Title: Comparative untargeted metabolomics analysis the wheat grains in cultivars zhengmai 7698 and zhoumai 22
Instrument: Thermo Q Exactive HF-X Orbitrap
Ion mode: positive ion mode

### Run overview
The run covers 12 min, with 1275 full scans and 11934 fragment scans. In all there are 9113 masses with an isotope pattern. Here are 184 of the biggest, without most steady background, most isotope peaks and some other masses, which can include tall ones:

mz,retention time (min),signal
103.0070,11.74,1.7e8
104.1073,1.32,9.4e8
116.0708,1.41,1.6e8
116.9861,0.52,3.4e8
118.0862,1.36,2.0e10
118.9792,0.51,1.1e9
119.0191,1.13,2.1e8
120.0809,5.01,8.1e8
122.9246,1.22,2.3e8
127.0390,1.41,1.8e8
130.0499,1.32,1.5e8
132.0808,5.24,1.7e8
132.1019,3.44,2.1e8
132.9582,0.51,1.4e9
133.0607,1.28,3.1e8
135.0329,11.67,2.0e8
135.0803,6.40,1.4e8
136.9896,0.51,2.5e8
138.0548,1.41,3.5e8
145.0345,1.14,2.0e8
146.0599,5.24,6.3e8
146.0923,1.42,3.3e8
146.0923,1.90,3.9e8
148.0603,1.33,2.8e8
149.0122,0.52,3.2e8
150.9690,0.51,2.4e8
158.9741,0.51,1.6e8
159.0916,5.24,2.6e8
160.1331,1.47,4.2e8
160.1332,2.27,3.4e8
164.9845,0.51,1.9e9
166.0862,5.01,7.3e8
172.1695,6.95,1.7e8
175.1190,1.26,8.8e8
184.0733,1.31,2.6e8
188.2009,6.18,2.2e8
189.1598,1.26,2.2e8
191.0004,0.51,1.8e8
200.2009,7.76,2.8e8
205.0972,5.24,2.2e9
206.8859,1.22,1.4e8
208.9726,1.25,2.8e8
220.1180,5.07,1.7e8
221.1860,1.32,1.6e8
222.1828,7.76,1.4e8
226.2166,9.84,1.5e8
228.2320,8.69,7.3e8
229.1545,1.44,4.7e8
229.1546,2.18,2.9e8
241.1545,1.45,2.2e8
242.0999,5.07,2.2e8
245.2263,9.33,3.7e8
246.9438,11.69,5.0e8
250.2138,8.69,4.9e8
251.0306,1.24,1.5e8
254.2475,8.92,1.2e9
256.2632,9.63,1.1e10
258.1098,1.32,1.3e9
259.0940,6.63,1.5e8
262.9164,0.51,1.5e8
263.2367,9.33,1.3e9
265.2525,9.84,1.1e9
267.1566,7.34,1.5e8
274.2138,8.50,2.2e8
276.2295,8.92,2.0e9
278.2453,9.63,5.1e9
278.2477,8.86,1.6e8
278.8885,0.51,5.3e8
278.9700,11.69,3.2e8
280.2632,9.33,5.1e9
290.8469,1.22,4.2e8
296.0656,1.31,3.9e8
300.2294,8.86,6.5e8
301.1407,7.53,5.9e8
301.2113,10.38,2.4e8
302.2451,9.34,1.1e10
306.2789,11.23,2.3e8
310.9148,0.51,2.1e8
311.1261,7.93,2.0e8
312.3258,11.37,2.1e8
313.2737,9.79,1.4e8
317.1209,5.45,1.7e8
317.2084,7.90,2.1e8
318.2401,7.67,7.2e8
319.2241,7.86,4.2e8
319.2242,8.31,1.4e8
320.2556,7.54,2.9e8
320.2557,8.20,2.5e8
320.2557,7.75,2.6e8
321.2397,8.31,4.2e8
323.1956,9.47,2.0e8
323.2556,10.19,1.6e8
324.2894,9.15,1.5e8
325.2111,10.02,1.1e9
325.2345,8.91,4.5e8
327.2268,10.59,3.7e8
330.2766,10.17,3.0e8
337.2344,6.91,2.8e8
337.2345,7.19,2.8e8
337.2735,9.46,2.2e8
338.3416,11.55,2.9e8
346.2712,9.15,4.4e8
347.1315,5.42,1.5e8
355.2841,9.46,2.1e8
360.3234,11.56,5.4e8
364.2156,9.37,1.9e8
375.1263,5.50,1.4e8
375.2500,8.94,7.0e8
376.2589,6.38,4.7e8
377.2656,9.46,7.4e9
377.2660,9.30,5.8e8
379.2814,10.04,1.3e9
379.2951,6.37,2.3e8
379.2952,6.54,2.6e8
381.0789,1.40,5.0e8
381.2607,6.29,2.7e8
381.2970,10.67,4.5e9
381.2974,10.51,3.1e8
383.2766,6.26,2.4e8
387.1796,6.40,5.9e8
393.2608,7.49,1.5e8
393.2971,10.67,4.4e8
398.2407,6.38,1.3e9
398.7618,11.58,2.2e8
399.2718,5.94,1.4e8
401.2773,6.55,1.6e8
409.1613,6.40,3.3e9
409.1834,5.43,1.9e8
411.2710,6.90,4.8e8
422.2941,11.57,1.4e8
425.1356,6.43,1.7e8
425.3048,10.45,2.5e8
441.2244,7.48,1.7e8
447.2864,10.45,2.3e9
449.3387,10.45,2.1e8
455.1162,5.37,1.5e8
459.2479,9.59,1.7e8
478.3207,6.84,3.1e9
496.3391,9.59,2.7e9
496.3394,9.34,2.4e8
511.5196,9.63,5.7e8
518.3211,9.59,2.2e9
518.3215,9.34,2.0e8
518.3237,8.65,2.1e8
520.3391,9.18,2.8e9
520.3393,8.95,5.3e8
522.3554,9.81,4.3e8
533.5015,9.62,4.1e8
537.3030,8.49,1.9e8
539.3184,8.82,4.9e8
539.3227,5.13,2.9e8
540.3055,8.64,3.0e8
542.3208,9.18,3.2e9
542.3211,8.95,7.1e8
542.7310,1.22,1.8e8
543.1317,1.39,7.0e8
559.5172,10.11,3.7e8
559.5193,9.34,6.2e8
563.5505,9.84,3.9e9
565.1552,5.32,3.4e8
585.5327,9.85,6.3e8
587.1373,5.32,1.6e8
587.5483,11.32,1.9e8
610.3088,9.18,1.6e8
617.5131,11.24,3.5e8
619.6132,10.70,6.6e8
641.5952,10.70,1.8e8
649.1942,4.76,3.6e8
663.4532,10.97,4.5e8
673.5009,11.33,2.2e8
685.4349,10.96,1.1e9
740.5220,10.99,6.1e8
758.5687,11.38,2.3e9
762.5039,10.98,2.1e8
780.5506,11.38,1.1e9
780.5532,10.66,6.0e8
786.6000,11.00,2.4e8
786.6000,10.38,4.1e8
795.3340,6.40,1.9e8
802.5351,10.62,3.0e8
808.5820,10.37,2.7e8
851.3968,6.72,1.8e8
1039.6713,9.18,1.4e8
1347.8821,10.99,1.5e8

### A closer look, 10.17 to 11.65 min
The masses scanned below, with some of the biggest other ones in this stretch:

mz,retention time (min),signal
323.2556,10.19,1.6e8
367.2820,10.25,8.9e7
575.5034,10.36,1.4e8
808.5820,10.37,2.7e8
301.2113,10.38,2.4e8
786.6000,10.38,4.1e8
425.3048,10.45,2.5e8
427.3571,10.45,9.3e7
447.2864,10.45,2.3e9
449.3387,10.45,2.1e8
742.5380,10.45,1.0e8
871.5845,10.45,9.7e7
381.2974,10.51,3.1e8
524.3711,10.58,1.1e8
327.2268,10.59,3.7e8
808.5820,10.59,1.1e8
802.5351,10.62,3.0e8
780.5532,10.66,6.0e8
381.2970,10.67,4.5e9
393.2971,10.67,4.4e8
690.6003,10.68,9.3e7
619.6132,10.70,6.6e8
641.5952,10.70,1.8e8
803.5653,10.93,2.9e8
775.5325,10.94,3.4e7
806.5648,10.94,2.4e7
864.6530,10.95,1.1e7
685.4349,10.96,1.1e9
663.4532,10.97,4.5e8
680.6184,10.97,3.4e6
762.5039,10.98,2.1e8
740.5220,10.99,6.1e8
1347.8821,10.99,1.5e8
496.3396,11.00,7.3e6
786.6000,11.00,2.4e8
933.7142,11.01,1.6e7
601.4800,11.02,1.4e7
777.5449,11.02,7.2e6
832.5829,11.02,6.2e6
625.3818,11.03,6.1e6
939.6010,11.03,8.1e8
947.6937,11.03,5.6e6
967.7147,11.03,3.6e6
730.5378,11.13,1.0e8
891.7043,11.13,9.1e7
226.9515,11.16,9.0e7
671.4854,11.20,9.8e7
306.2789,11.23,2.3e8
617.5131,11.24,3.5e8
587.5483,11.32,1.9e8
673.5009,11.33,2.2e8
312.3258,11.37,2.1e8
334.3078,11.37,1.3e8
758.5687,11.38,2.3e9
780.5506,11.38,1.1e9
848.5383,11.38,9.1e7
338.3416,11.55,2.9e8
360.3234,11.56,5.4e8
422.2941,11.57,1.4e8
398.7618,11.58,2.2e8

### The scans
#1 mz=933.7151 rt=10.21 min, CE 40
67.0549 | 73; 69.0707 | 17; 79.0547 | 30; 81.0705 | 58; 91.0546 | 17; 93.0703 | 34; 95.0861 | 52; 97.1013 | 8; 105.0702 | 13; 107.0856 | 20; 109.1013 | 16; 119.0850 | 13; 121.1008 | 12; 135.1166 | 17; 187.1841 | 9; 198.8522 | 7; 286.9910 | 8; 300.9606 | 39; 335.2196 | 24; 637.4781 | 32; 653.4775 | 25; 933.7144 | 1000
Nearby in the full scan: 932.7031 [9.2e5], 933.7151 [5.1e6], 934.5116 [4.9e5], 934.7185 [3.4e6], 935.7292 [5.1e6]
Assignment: Tentative composition C57H98NaO8+.
Annotated peaks:
933.7144: C57H98NaO8+ (precursor)
335.2196: C18H32NaO4+
135.1166: C10H15+
121.1008: C9H13+
119.0850: C9H11+
109.1013: C8H13+
107.0856: C8H11+
105.0702: C8H9+
97.1013: C7H13+
95.0861: C7H11+
93.0703: C7H9+
91.0546: C7H7+
81.0705: C6H9+
79.0547: C6H7+
69.0707: C5H9+
67.0549: C5H7+

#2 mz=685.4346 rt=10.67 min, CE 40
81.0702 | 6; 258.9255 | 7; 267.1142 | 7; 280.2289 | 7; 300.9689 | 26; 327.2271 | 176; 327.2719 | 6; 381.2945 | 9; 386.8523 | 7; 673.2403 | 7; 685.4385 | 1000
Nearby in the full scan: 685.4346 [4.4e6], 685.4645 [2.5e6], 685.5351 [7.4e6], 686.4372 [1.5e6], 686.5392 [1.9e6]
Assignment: Tentative composition C42H63NaO4P+. Another ion of the same compound would help confirm this. The spectrum may be mixed.

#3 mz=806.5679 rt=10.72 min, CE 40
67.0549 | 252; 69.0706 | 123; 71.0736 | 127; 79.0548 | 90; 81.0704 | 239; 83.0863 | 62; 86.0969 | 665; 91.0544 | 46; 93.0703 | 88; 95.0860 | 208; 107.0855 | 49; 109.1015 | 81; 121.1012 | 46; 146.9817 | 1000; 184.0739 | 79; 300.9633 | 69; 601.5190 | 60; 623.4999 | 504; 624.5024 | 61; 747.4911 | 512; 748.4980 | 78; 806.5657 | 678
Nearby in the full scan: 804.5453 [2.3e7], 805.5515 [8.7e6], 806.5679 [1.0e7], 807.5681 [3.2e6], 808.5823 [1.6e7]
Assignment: Likely formula C44H82NO8P ([M+Na]+, ion C44H82NNaO8P+). (p = 0.83). Class: Glycerophospholipids.
Annotated peaks:
806.5657: C44H82NNaO8P+ (precursor)
146.9817: C2H5NaO4P+
121.1012: C9H13+
109.1015: C8H13+
107.0855: C8H11+
95.0860: C7H11+
93.0703: C7H9+
91.0544: C7H7+
86.0969: C5H12N+
83.0863: C6H11+
81.0704: C6H9+
79.0548: C6H7+
69.0706: C5H9+
67.0549: C5H7+

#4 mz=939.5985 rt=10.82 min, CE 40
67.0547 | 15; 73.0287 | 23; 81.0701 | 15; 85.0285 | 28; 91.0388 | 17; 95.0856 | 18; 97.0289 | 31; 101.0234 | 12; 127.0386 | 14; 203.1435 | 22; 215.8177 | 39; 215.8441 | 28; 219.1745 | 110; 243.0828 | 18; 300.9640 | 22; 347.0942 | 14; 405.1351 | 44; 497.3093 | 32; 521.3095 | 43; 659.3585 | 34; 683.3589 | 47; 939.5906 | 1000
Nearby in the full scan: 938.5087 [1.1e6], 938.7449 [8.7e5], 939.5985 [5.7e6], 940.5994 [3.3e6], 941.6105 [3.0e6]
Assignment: Low-mass fragments fit 101.0234 C4H5O3+, 97.0289 C5H5O2+, 95.0856 C7H11+, 91.0388 C3H7O3+, 85.0285 C4H5O2+, 81.0701 C6H9+, 73.0287 C3H5O2+, 67.0547 C5H7+. Formula: undetermined. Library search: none.

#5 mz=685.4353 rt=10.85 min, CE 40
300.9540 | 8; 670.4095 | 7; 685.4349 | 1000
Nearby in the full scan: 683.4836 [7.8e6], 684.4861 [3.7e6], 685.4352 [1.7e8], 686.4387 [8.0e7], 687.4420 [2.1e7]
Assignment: The ion is C42H63NaO4P+. Another ion of the same compound would help confirm this.

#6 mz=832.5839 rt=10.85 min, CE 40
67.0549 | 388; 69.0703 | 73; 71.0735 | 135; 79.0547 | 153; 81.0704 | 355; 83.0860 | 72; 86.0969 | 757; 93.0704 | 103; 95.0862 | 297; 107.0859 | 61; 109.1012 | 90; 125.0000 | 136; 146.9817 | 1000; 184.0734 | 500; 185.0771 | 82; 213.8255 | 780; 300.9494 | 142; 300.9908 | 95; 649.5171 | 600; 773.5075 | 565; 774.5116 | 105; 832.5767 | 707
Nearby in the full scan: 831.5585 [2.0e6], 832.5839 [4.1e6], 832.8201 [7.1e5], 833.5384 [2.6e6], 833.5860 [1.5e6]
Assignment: Low-mass fragments fit 109.1012 C8H13+, 107.0859 C8H11+, 95.0862 C7H11+, 93.0704 C7H9+, 86.0969 C5H12N+, 83.0860 C6H11+, 81.0704 C6H9+, 79.0547 C6H7+, 69.0703 C5H9+, 67.0549 C5H7+. Formula: undetermined. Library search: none.

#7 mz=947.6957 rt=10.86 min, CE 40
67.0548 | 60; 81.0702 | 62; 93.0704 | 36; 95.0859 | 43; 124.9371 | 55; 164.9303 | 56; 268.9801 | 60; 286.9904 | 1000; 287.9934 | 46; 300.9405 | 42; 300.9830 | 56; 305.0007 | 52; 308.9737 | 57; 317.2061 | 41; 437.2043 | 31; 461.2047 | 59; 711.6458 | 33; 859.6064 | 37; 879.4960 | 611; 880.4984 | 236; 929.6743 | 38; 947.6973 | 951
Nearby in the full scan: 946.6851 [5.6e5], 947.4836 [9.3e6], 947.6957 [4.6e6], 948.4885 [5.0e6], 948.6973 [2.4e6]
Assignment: Low-mass fragments fit 81.0702 C6H9+, 67.0548 C5H7+. Formula: undetermined. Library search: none. The spectrum may be mixed.

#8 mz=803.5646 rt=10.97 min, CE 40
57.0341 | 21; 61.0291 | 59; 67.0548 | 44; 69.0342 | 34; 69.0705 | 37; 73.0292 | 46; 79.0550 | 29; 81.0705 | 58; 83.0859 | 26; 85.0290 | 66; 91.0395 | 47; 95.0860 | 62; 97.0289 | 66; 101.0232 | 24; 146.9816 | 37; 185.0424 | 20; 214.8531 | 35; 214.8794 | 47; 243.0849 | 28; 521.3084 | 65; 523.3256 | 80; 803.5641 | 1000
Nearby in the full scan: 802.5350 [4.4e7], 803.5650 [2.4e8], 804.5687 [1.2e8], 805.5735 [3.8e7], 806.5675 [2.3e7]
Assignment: Low-mass fragments fit 101.0232 C4H5O3+, 97.0289 C5H5O2+, 95.0860 C7H11+, 91.0395 C3H7O3+, 85.0290 C4H5O2+, 83.0859 C6H11+, 81.0705 C6H9+, 79.0550 C6H7+, 73.0292 C3H5O2+, 69.0705 C5H9+, 69.0342 C4H5O+, 67.0548 C5H7+, 61.0291 C2H5O2+, 57.0341 C3H5O+. Formula: undetermined. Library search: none.

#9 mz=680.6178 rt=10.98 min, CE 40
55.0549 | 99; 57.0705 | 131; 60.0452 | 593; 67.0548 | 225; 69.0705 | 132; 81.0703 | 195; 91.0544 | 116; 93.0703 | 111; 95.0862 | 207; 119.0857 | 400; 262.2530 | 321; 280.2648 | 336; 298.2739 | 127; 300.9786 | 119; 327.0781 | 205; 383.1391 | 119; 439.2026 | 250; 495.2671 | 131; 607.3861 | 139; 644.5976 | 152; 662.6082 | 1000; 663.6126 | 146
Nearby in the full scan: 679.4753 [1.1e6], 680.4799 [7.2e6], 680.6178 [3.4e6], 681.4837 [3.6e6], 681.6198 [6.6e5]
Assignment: Likely formula C42H81NO5 ([M+H]+, ion C42H82NO5+). (p = 0.81) The spectrum may be mixed.
Annotated peaks:
662.6082: C42H80NO4+ loss of H2O
644.5976: C42H78NO3+ loss of 2 H2O
298.2739: C18H36NO2+
280.2648: C18H34NO+
262.2530: C18H32N+
119.0857: C9H11+
95.0862: C7H11+
93.0703: C7H9+
91.0544: C7H7+
81.0703: C6H9+
69.0705: C5H9+
67.0548: C5H7+
60.0452: C2H6NO+
57.0705: C4H9+
55.0549: C4H7+

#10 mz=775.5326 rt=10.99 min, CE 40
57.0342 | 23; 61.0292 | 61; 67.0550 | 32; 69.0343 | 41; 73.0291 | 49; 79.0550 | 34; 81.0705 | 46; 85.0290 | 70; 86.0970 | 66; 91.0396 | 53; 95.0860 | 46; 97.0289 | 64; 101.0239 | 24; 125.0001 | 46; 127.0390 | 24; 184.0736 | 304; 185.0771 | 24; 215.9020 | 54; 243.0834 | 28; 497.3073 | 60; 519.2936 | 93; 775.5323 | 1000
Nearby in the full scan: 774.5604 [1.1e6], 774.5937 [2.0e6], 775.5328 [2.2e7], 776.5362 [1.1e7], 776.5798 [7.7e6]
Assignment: Low-mass fragments fit 101.0239 C4H5O3+, 97.0289 C5H5O2+, 95.0860 C7H11+, 91.0396 C3H7O3+, 86.0970 C5H12N+, 85.0290 C4H5O2+, 81.0705 C6H9+, 79.0550 C6H7+, 73.0291 C3H5O2+, 69.0343 C4H5O+, 67.0550 C5H7+, 61.0292 C2H5O2+, 57.0342 C3H5O+. Formula: undetermined. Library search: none.

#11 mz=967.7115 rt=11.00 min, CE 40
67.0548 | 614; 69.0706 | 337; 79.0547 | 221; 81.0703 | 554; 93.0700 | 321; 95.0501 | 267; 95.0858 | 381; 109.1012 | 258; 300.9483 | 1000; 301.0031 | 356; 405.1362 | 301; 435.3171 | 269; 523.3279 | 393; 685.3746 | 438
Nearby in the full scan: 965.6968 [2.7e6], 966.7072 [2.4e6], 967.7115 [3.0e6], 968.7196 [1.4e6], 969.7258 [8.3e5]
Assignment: Low-mass fragments fit 109.1012 C8H13+, 95.0858 C7H11+, 93.0700 C7H9+, 81.0703 C6H9+, 79.0547 C6H7+, 69.0706 C5H9+, 67.0548 C5H7+. Formula: undetermined. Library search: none.

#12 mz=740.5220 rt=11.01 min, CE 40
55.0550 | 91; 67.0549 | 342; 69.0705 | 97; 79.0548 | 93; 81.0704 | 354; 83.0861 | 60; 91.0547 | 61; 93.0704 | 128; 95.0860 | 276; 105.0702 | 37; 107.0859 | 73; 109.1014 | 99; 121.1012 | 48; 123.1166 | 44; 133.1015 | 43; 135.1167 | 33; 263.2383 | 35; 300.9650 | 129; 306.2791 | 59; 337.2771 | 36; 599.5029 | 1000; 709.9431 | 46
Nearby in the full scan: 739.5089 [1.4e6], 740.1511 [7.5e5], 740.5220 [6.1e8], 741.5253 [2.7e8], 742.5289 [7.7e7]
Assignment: Lipid: PE 36:4 (C41H74NO8P, [M+H]+). Only the total of carbons and double bonds is known.
Annotated peaks:
599.5029: C39H67O4+
306.2791: C20H36NO+
133.1015: C10H13+
123.1166: C9H15+
121.1012: C9H13+
109.1014: C8H13+
107.0859: C8H11+
95.0860: C7H11+
93.0704: C7H9+
91.0547: C7H7+
83.0861: C6H11+
81.0704: C6H9+
79.0548: C6H7+
69.0705: C5H9+
67.0549: C5H7+
55.0550: C4H7+

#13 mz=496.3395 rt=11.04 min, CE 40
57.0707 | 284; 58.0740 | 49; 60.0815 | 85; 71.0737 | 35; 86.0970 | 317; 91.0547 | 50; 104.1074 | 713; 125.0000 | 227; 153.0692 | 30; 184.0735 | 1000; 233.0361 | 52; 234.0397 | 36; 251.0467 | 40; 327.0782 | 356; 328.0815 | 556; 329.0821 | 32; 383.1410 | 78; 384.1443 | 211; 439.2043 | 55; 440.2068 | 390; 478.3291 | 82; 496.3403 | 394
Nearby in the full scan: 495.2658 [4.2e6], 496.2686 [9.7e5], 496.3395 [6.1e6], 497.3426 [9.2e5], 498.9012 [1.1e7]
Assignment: lysophosphatidylcholine; LPC 16:0; C24H50NO7P; [M+H]+. The spectrum gives chain length, not branching or attachment site.
Annotated peaks:
496.3403: C24H51NO7P+ (precursor)
478.3291: C24H49NO6P+ loss of H2O
184.0735: C5H15NO4P+
125.0000: C2H6O4P+
104.1074: C5H14NO+
91.0547: C7H7+
86.0970: C5H12N+
60.0815: C3H10N+
57.0707: C4H9+

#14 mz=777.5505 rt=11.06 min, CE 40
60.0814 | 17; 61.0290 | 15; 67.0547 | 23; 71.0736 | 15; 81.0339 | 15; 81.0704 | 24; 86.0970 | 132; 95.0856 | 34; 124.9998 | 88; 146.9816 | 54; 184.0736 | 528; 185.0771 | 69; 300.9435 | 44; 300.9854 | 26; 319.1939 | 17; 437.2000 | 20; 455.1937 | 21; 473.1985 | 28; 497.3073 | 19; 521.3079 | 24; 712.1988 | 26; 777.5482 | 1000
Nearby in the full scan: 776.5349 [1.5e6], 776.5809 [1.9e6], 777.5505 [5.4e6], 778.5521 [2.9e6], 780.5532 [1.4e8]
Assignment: Low-mass fragments fit 95.0856 C7H11+, 86.0970 C5H12N+. Formula: undetermined. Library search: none.

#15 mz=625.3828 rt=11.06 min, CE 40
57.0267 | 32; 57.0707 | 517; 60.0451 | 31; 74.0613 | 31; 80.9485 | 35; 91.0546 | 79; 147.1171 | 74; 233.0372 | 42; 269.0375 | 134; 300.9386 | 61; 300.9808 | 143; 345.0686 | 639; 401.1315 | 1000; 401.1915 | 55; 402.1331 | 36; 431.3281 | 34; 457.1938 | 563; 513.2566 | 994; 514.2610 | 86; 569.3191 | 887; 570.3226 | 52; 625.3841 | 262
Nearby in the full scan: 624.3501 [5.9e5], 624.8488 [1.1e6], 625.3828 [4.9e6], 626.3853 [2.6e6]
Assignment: Low-mass fragments fit 147.1171 C11H15+, 91.0546 C7H7+, 57.0707 C4H9+. Formula: undetermined. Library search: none.

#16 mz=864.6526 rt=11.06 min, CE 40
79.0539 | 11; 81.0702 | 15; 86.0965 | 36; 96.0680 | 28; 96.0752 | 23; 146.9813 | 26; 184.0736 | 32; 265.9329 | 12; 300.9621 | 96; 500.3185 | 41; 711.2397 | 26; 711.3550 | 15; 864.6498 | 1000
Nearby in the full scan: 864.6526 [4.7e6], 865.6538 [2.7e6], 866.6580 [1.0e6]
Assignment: Low-mass fragments fit 86.0965 C5H12N+, 81.0702 C6H9+, 79.0539 C6H7+. Formula: undetermined. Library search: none.

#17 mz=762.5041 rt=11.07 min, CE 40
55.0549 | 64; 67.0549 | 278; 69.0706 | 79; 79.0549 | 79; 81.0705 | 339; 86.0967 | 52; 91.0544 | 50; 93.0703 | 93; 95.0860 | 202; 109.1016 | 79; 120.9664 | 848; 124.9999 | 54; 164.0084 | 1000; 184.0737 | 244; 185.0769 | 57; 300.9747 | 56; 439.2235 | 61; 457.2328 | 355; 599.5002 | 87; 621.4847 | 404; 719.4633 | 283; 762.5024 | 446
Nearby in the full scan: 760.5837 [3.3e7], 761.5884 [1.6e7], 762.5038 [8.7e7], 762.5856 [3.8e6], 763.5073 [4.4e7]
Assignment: Appears at about the same time as scan 12, and together they fit one molecule, C41H74NO8P, as [M+H]+ there and [M+Na]+ here. That would make the ion C41H74NNaO8P+.
Annotated peaks:
762.5024: C41H74NNaO8P+ (precursor)
719.4633: C39H69NaO8P+ loss of C2H5N
621.4847: C39H66NaO4+
457.2328: C21H39NaO7P+
439.2235: C21H37NaO6P+
164.0084: C2H8NNaO4P+
109.1016: C8H13+
95.0860: C7H11+
93.0703: C7H9+
91.0544: C7H7+
86.0967: C5H12N+
81.0705: C6H9+
79.0549: C6H7+
69.0706: C5H9+
67.0549: C5H7+
55.0549: C4H7+

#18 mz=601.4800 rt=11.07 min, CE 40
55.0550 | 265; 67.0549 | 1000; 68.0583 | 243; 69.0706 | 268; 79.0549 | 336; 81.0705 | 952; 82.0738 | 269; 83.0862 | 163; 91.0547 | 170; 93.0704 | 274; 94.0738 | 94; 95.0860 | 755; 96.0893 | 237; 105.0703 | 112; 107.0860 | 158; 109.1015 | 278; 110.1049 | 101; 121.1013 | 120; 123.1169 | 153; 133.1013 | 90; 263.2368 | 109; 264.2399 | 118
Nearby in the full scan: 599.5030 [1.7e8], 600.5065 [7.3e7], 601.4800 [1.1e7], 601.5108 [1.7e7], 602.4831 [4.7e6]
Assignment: Tentative composition C36H66NaO5+. The spectrum may be mixed.
Annotated peaks:
263.2368: C18H31O+
133.1013: C10H13+
123.1169: C9H15+
121.1013: C9H13+
109.1015: C8H13+
107.0860: C8H11+
105.0703: C8H9+
95.0860: C7H11+
93.0704: C7H9+
91.0547: C7H7+
83.0862: C6H11+
81.0705: C6H9+
79.0549: C6H7+
69.0706: C5H9+
67.0549: C5H7+
55.0550: C4H7+

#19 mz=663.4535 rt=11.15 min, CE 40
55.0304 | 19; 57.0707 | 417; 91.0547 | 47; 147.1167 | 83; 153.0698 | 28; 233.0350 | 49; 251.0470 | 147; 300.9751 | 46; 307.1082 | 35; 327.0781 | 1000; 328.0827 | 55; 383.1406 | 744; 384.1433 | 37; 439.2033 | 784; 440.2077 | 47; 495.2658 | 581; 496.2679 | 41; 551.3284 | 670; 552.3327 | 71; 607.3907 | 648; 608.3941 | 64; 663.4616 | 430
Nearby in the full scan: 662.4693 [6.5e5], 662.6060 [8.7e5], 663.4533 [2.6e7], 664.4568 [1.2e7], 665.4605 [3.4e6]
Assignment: This mass peaks at the same time as that of scan 2, and together they fit one molecule, C42H63O4P, as [M+Na]+ there and [M+H]+ here. Tentative: Tris(2,4-di-tert-butylphenyl)phosphate (C42H63O4P, [M+H]+), CC(C)(C)c1ccc(OP(=O)(Oc2ccc(C(C)(C)C)cc2C(C)(C)C)Oc2ccc(C(C)(C)C)cc2C(C)(C)C)c(C(C)(C)C)c1, or a close isomer. (Organic acids and derivatives > Organic phosphoric acids and derivatives).
Annotated peaks:
663.4616: C42H64O4P+ (precursor)
607.3907: C38H56O4P+ loss of C4H8
551.3284: C34H48O4P+
495.2658: C30H40O4P+
439.2033: C26H32O4P+
383.1406: C22H24O4P+
327.0781: C18H16O4P+

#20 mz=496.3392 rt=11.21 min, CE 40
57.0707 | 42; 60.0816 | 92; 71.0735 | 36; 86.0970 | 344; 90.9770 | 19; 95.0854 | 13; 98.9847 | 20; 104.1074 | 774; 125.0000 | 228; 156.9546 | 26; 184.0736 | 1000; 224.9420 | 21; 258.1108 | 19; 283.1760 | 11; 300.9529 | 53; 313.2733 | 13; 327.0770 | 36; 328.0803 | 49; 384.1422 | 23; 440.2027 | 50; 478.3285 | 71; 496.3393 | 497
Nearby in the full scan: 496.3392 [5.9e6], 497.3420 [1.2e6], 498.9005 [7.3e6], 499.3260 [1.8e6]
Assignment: Fragments are those of a lysophosphatidylcholine. Mass fits LPC 16:0, C24H50NO7P, as [M+H]+. Branching and the place of the chain on the backbone are not determined.
Annotated peaks:
496.3393: C24H51NO7P+ (precursor)
184.0736: C5H15NO4P+
125.0000: C2H6O4P+
104.1074: C5H14NO+
86.0970: C5H12N+
60.0816: C3H10N+
57.0707: C4H9+

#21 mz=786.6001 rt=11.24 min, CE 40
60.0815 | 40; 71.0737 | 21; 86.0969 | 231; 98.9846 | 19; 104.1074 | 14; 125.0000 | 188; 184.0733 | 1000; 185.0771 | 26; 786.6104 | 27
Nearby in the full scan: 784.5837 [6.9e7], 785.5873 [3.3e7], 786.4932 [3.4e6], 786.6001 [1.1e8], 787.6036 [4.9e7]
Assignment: Fragments are those of a phosphatidylcholine. Mass fits PC 36:2, C44H84NO8P, as [M+H]+.
Annotated peaks:
786.6104: C44H85NO8P+ (precursor)
184.0733: C5H15NO4P+
125.0000: C2H6O4P+
86.0969: C5H12N+

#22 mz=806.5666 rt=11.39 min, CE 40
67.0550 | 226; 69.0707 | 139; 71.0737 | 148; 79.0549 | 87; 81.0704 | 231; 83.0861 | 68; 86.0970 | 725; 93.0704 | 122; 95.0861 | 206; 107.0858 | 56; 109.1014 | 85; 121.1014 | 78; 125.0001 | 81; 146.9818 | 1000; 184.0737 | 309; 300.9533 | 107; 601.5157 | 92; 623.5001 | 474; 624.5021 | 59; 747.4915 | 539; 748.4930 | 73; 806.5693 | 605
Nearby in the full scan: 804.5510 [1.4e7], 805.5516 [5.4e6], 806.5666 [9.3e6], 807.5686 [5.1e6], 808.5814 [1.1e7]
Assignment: Likely formula C44H82NO8P ([M+Na]+, ion C44H82NNaO8P+). (p = 0.83). Class: Glycerophospholipids.
Annotated peaks:
806.5693: C44H82NNaO8P+ (precursor)
146.9818: C2H5NaO4P+
121.1014: C9H13+
109.1014: C8H13+
107.0858: C8H11+
95.0861: C7H11+
93.0704: C7H9+
86.0970: C5H12N+
83.0861: C6H11+
81.0704: C6H9+
79.0549: C6H7+
69.0707: C5H9+
67.0550: C5H7+

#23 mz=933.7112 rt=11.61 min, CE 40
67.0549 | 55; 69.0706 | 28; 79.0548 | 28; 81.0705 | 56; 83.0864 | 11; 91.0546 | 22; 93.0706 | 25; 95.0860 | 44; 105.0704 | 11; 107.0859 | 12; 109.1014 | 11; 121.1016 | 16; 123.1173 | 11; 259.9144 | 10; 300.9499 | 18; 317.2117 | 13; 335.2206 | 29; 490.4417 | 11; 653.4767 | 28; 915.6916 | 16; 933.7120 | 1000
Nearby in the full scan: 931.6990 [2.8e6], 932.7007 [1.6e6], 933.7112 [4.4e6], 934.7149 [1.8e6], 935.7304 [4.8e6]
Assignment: Low-mass fragments fit 123.1173 C9H15+, 121.1016 C9H13+, 109.1014 C8H13+, 107.0859 C8H11+, 105.0704 C8H9+, 95.0860 C7H11+, 93.0706 C7H9+, 91.0546 C7H7+, 81.0705 C6H9+, 79.0548 C6H7+, 69.0706 C5H9+, 67.0549 C5H7+. Possible markers: 91.0546 (benzyl or tropylium). Formula: undetermined. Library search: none.

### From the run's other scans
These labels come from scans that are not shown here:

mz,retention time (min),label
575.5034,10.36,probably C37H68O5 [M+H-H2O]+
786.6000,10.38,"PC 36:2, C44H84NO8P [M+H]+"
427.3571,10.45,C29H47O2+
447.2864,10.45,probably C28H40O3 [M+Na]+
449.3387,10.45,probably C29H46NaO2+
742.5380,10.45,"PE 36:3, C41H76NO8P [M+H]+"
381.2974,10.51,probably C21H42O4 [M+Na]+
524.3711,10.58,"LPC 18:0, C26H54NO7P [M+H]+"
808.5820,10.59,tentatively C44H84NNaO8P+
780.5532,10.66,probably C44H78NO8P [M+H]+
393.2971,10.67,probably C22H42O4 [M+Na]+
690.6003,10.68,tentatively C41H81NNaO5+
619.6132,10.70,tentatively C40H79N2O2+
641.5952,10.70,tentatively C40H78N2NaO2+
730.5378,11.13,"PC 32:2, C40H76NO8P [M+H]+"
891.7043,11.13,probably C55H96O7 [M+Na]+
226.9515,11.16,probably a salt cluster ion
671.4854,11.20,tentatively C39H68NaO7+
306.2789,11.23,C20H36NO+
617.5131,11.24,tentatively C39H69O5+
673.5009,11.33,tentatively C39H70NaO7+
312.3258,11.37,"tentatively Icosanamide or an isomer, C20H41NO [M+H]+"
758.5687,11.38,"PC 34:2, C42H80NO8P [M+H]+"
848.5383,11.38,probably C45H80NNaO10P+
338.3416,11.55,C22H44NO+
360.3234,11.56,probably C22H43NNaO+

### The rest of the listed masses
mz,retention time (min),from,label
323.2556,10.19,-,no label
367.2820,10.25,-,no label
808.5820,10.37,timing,probably [M+Na]+ of the molecule that gives 786.6000 (PC 36:2)
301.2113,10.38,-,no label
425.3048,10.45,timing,probably [M+H]+ of the molecule that gives 447.2864 (C28H40O3)
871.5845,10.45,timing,probably [2M+Na]+ of the molecule that gives 447.2864 (C28H40O3)
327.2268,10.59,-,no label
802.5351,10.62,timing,probably [M+Na]+ of the molecule that gives 780.5532 (C44H78NO8P)
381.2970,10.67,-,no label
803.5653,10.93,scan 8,no label
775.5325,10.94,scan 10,no label
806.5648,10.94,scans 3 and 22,probably C44H82NO8P [M+Na]+
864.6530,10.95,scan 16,no label
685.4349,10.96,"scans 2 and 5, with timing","probably [M+Na]+ of the molecule that gives 663.4532 (tentatively Tris(2,4-di-tert-butylphenyl)phosphate or an isomer), usually a lab contaminant"
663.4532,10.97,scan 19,"tentatively Tris(2,4-di-tert-butylphenyl)phosphate or an isomer, C42H63O4P [M+H]+, usually a lab contaminant"
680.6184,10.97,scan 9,probably C42H81NO5 [M+H]+ (the spectrum may be mixed)
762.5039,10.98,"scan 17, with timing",probably [M+Na]+ of the molecule that gives 740.5220 (PE 36:4)
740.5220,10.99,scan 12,"PE 36:4, C41H74NO8P [M+H]+"
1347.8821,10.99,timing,"probably [2M+Na]+ of the molecule that gives 663.4532 (tentatively Tris(2,4-di-tert-butylphenyl)phosphate or an isomer), usually a lab contaminant"
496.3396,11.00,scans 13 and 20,"LPC 16:0, C24H50NO7P [M+H]+"
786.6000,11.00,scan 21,"PC 36:2, C44H84NO8P [M+H]+"
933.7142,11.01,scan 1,tentatively C57H98NaO8+
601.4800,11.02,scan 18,tentatively C36H66NaO5+ (the spectrum may be mixed)
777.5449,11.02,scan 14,no label
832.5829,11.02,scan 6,no label
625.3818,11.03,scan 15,no label
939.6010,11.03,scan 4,no label
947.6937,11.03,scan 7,no label
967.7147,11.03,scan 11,no label
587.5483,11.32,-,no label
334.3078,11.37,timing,probably [M+Na]+ of the molecule that gives 312.3258 (tentatively Icosanamide or an isomer)
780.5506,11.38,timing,probably [M+Na]+ of the molecule that gives 758.5687 (PC 34:2)
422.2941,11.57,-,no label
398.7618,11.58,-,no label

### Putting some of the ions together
- At 10.38 min, 2 masses probably come from one molecule, PC 36:2 (C44H84NO8P): 786.6000 [M+H]+ and 808.5820 [M+Na]+.
- At 10.45 min, 3 masses probably come from one molecule, C28H40O3: 447.2864 [M+Na]+, 425.3048 [M+H]+ and 871.5845 [2M+Na]+.
- At 10.66 min, 2 masses probably come from one molecule, C44H78NO8P: 780.5532 [M+H]+ and 802.5351 [M+Na]+.
- At 10.97 min, 3 masses probably come from one molecule, tentatively Tris(2,4-di-tert-butylphenyl)phosphate or an isomer (C42H63O4P), usually a lab contaminant: 663.4532 [M+H]+, 685.4349 [M+Na]+ and 1347.8821 [2M+Na]+.
- At 10.99 min, 2 masses probably come from one molecule, PE 36:4 (C41H74NO8P): 740.5220 [M+H]+ and 762.5039 [M+Na]+.
- At 11.37 min, 2 masses probably come from one molecule, tentatively Icosanamide or an isomer (C20H41NO): 312.3258 [M+H]+ and 334.3078 [M+Na]+.
- At 11.38 min, 2 masses probably come from one molecule, PC 34:2 (C42H80NO8P): 758.5687 [M+H]+ and 780.5506 [M+Na]+.